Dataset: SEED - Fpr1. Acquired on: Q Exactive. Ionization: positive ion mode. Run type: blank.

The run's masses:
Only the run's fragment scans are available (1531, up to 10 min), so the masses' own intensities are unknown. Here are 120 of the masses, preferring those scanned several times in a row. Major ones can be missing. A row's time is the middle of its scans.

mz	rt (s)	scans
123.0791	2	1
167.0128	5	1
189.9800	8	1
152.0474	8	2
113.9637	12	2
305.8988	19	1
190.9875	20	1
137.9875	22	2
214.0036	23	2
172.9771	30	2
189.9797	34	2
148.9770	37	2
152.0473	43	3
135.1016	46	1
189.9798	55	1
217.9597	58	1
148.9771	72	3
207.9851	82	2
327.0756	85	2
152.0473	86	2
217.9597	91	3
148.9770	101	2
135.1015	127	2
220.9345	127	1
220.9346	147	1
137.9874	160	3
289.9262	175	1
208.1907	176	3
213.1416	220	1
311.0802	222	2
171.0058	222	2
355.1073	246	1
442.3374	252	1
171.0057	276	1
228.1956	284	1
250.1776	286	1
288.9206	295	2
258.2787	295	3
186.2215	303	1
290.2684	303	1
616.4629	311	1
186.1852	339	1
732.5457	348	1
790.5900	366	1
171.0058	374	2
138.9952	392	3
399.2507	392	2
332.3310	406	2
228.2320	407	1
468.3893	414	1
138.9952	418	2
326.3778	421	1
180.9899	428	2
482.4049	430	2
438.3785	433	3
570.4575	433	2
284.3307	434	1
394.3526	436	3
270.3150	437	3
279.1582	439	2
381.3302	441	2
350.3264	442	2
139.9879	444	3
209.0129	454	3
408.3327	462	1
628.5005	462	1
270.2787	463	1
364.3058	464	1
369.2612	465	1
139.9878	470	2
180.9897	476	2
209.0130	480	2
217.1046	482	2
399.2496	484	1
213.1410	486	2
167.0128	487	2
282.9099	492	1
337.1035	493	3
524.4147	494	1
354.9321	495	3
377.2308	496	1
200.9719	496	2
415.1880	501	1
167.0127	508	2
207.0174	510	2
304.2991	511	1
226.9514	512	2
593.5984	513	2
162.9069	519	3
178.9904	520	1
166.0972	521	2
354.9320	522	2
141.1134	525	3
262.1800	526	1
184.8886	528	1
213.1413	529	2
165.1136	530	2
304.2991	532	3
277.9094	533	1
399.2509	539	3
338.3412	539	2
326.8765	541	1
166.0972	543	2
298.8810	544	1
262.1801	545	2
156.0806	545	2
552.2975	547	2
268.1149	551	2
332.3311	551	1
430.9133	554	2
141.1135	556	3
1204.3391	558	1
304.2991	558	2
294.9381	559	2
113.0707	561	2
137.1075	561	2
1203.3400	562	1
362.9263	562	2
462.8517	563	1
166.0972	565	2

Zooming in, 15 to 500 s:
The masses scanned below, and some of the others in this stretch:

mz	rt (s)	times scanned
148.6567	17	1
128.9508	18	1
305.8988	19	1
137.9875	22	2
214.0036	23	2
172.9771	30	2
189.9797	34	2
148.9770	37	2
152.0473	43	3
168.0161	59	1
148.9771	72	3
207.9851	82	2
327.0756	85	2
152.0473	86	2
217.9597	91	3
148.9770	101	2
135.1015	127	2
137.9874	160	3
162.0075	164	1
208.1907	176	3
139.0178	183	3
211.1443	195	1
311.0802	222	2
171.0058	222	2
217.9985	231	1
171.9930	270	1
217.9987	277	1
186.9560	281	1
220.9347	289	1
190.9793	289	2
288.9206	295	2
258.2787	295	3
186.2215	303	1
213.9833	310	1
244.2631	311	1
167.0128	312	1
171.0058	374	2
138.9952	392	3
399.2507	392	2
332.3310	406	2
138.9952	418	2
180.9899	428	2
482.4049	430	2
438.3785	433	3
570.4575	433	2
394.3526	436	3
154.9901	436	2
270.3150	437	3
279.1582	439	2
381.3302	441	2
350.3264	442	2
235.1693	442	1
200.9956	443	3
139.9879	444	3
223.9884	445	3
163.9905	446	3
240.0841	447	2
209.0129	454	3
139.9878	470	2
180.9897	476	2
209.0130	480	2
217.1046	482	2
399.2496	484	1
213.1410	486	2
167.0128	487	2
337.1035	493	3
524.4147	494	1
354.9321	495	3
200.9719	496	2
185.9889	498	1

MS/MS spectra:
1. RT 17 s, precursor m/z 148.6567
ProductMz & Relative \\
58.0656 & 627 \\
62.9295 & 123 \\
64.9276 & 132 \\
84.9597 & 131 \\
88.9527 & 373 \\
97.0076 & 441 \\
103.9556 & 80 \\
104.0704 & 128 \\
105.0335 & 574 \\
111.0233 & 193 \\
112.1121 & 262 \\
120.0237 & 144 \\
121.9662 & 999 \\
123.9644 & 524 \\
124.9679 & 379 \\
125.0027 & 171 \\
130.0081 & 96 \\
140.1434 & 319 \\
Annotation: No annotation.

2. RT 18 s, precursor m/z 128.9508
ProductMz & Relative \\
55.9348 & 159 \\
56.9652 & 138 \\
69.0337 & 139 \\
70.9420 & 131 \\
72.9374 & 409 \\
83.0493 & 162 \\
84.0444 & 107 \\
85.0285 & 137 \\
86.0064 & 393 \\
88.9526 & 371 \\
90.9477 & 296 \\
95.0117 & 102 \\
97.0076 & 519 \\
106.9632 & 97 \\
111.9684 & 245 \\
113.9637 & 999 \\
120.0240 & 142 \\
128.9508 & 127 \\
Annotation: Likely iron adduct ion: FeC2H3NO2+.

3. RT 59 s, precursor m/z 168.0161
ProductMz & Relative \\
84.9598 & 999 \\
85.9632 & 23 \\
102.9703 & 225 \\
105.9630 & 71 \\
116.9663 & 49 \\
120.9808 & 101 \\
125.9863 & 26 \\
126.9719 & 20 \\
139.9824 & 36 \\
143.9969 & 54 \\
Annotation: Reads as inorganic or metal-containing ion.

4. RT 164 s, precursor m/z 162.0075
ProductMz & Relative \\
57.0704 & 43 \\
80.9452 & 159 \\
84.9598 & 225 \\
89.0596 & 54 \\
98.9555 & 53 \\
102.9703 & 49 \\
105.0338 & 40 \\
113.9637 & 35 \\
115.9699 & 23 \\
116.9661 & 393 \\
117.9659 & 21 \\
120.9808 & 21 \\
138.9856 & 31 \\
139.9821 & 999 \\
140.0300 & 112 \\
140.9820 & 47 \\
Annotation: Reads as inorganic or metal-containing ion.

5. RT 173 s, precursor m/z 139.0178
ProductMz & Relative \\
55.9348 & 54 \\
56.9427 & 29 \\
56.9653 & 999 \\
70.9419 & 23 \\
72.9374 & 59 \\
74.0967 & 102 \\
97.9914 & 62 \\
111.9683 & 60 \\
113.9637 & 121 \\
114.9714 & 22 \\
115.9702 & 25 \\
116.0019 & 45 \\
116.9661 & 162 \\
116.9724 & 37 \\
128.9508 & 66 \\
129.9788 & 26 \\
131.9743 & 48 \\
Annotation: Reads as inorganic or metal-containing ion.

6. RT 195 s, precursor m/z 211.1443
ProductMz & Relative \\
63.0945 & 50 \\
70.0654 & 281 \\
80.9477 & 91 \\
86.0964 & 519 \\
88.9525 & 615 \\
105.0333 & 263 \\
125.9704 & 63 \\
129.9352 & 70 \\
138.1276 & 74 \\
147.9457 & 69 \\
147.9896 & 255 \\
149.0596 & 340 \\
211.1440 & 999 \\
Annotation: C11H19N2O2+; most likely C11H18N2O2 as [M+H]+. No structure assigned.

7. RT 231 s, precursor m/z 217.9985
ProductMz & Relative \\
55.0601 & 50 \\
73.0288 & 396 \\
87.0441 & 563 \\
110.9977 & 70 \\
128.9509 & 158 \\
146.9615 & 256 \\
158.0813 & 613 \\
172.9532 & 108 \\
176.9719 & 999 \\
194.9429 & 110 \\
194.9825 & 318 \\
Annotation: Reads as inorganic or metal-containing ion.

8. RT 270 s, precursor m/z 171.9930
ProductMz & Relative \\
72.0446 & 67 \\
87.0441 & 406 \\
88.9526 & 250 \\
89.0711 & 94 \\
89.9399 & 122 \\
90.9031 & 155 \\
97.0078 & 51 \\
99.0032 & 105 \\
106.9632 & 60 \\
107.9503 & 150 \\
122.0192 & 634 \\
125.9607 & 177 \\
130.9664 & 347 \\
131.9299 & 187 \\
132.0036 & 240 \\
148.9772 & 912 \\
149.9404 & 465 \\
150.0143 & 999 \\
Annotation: Reads as inorganic or metal-containing ion.

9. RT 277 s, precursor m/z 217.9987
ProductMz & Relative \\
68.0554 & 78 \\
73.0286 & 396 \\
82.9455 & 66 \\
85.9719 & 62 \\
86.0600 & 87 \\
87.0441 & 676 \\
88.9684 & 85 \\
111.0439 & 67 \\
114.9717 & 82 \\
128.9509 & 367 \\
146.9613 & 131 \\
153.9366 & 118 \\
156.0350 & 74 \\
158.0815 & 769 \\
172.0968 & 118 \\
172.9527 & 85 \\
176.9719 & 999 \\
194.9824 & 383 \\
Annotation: Reads as inorganic or metal-containing ion.

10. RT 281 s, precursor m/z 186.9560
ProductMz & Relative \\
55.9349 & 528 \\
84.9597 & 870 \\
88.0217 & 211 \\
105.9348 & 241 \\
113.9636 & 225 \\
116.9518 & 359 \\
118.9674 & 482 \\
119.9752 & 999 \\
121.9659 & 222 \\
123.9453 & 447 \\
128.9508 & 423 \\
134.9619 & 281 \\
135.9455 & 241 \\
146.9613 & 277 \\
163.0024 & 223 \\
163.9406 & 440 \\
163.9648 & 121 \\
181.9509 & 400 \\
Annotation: Reads as inorganic or metal-containing ion.

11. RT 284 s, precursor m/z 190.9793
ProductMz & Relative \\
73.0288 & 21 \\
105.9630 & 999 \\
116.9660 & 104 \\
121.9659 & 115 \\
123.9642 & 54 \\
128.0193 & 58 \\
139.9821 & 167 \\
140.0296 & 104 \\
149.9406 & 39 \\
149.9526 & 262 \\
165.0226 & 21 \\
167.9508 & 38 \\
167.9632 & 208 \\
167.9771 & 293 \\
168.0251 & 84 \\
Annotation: Reads as inorganic or metal-containing ion.

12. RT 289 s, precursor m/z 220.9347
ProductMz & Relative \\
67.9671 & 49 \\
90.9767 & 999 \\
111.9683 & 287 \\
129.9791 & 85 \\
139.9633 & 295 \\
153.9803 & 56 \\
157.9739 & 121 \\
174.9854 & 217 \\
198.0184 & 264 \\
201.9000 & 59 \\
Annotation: Reads as inorganic or metal-containing ion.

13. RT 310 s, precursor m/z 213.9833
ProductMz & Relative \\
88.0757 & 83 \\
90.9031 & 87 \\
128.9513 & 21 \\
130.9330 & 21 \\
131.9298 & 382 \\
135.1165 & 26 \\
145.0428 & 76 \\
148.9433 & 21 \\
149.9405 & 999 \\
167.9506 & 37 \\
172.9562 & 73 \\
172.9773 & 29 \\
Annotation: Reads as inorganic or metal-containing ion.

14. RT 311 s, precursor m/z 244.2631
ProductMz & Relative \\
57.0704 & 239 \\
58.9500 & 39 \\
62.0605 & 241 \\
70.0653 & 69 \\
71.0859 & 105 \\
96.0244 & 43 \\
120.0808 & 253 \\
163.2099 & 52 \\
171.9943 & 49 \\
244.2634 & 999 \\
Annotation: C15H34NO+; most likely C15H33NO as [M+H]+. No structure assigned.
Assigned peaks:
  57.0704: C4H9+ (loss of C11H25NO)
  62.0605: C2H8NO+ (loss of C13H26)
  70.0653: C4H8N+
  71.0859: C5H11+ (loss of C10H23NO)
  244.2634: C15H34NO+ precursor

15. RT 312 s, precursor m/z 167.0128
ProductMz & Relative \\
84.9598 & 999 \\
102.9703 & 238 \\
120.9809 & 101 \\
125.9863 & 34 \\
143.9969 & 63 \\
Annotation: Reads as inorganic or metal-containing ion.

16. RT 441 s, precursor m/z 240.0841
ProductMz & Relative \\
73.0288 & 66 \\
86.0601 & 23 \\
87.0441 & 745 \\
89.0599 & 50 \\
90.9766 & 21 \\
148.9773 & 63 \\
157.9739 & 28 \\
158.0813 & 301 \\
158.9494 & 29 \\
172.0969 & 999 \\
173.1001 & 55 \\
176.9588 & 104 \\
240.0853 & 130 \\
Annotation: Best ion formula, uncertain: C9H15NNaO5+. Another ion of the same compound would help confirm this.
Assigned peaks:
  73.0288: C3H5O2+ (loss of C6H10NNaO3)
  87.0441: C4H7O2+ (loss of C5H8NNaO3)
  89.0599: C4H9O2+ (loss of C5H6NNaO3)
  158.0813: C7H12NO3+ (loss of C2H3NaO2)
  172.0969: C8H14NO3+ (loss of CHNaO2)
  240.0853: C9H15NNaO5+ precursor

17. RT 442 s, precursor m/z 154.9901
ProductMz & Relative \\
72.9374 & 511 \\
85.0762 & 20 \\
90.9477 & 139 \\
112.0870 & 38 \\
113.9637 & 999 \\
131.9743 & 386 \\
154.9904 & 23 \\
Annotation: Reads as inorganic or metal-containing ion.

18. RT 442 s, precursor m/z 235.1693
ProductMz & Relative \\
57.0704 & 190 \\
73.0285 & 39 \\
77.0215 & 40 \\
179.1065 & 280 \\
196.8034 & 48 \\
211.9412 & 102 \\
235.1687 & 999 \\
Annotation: [M+H]+ of C15H22O2; best candidate, uncertain: 3,5-Ditert-butyl-4-hydroxybenzaldehyde, CC(C)(C)c1cc(C=O)cc(C(C)(C)C)c1O.
Ranked candidates for C15H22O2 [M+H]+:
  3,5-Ditert-butyl-4-hydroxybenzaldehyde, CC(C)(C)c1cc(C=O)cc(C(C)(C)C)c1O, p=0.52
  3,5-Di-tert-butylsalicylaldehyde, CC(C)(C)c1cc(C=O)c(O)c(C(C)(C)C)c1, p=0.09
  not listed, p=0.39
Assigned peaks:
  57.0704: C4H9+ (loss of C11H14O2)
  73.0285: C3H5O2+ (loss of C12H18)
  179.1065: C11H15O2+ (loss of C4H8)
  235.1687: C15H23O2+ precursor

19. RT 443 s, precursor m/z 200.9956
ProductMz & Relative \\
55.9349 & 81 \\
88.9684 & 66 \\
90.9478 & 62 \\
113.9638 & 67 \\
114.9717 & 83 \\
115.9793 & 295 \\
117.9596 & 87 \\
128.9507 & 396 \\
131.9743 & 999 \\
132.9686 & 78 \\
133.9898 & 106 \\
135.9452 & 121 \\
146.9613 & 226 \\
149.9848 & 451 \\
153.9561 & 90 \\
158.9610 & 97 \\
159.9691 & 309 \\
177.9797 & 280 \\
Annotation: Reads as inorganic or metal-containing ion.

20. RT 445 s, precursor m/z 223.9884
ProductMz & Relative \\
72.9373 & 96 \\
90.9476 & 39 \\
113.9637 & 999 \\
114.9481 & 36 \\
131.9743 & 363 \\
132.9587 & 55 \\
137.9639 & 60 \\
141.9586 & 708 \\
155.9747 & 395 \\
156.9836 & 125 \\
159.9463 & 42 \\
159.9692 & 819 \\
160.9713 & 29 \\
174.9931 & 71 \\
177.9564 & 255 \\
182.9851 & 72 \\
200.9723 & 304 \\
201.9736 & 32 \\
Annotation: Reads as inorganic or metal-containing ion.

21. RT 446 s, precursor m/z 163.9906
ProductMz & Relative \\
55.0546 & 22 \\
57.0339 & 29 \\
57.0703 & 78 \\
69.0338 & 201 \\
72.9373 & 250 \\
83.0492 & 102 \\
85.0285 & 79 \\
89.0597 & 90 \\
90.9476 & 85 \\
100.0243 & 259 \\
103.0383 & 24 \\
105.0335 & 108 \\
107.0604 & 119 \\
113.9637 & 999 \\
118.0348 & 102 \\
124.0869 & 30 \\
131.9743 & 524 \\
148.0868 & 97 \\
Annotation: Likely iron adduct ion: FeC5H6N3+.

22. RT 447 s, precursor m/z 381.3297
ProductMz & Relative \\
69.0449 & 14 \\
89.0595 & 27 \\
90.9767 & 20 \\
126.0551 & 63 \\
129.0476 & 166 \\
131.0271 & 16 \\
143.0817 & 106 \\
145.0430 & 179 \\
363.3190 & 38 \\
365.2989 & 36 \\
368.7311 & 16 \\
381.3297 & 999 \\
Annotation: Neutral losses: H2O to 363.3190.

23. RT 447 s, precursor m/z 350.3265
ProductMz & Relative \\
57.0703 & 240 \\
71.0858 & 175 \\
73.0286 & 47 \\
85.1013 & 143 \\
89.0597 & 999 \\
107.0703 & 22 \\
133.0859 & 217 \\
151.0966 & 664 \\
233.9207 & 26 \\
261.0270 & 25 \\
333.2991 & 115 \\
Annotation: Tentatively 2-[2-(2-tridecoxyethoxy)ethoxy]ethanol, CCCCCCCCCCCCCOCCOCCOCCO or a related isomer (C19H40O4, [M+NH4]+). Class: Organooxygen compounds.
Assigned peaks:
  57.0703: C4H9+
  71.0858: C5H11+
  73.0286: C3H5O2+
  85.1013: C6H13+
  151.0966: C6H15O4+ (loss of C13H29N)
  333.2991: C19H41O4+ (loss of NH3)

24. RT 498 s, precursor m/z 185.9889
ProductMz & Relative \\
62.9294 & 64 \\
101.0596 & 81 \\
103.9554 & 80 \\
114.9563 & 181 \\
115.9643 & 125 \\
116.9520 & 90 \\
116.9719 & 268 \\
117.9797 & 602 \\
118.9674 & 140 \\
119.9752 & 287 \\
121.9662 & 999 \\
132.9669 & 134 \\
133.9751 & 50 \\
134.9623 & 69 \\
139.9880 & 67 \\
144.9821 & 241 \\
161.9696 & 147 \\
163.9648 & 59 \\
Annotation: Reads as inorganic or metal-containing ion.

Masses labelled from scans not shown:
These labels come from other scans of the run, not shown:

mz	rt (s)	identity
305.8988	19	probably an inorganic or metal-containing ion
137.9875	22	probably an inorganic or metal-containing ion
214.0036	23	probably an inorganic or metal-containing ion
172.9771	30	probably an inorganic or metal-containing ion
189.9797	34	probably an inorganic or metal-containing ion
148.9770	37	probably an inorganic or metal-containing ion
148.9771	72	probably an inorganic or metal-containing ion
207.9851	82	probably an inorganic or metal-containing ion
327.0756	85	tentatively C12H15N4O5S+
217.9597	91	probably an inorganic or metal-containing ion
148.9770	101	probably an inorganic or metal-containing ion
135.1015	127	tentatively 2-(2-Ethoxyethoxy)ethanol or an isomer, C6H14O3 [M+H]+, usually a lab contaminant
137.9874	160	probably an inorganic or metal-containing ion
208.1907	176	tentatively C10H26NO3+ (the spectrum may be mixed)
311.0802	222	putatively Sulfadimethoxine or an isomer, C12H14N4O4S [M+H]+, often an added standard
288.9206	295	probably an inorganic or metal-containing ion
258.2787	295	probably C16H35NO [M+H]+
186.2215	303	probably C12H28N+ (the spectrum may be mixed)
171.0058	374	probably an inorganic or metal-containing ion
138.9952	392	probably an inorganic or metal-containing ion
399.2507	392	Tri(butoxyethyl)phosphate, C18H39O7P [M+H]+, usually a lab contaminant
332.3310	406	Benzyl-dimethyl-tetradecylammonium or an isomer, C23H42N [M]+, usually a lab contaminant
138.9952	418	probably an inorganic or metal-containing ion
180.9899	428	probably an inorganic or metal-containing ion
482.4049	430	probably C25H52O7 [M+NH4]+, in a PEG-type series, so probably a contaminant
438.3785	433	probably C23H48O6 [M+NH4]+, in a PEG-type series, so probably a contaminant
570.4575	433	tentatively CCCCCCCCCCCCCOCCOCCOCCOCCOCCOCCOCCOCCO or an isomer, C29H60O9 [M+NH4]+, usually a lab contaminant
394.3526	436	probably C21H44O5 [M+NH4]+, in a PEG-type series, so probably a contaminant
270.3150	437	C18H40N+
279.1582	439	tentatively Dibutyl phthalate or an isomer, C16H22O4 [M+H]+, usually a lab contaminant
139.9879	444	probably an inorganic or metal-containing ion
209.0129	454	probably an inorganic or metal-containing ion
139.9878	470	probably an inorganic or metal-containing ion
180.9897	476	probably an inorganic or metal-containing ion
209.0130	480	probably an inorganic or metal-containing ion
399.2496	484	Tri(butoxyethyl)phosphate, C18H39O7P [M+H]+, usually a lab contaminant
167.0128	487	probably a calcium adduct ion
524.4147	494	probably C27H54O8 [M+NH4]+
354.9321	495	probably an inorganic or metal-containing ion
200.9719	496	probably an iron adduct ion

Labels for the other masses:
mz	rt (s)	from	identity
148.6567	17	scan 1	unknown
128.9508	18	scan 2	probably an iron adduct ion
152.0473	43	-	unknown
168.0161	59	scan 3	probably an inorganic or metal-containing ion
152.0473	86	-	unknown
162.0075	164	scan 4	probably an inorganic or metal-containing ion
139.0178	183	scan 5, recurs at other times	probably an inorganic or metal-containing ion (perhaps background, or a peak's tail)
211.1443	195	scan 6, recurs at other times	probably C11H18N2O2 [M+H]+ (perhaps background, or a peak's tail)
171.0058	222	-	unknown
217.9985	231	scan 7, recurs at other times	probably an inorganic or metal-containing ion (perhaps background, or a peak's tail)
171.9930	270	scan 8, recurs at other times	probably an inorganic or metal-containing ion (perhaps background, or a peak's tail)
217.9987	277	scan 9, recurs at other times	probably an inorganic or metal-containing ion (perhaps background, or a peak's tail)
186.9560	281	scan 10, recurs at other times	probably an inorganic or metal-containing ion (perhaps background, or a peak's tail)
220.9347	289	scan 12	probably an inorganic or metal-containing ion
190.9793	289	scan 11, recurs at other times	probably an inorganic or metal-containing ion (perhaps background, or a peak's tail)
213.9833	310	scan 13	probably an inorganic or metal-containing ion
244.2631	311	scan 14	probably C15H33NO [M+H]+
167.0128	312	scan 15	probably an inorganic or metal-containing ion
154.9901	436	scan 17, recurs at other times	probably an inorganic or metal-containing ion (perhaps background, or a peak's tail)
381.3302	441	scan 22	unknown
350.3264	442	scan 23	tentatively 2-[2-(2-tridecoxyethoxy)ethoxy]ethanol or an isomer, C19H40O4 [M+NH4]+, usually a lab contaminant
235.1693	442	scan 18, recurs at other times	tentatively 3,5-Ditert-butyl-4-hydroxybenzaldehyde, C15H22O2 [M+H]+, usually a lab contaminant (perhaps background, or a peak's tail)
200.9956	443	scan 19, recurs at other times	probably an inorganic or metal-containing ion (perhaps background, or a peak's tail)
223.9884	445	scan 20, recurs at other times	probably an inorganic or metal-containing ion (perhaps background, or a peak's tail)
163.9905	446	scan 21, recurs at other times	probably an iron adduct ion (perhaps background, or a peak's tail)
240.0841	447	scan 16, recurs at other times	tentatively C9H15NNaO5+ (perhaps background, or a peak's tail)
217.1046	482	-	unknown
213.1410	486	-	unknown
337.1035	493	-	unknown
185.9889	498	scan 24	probably an inorganic or metal-containing ion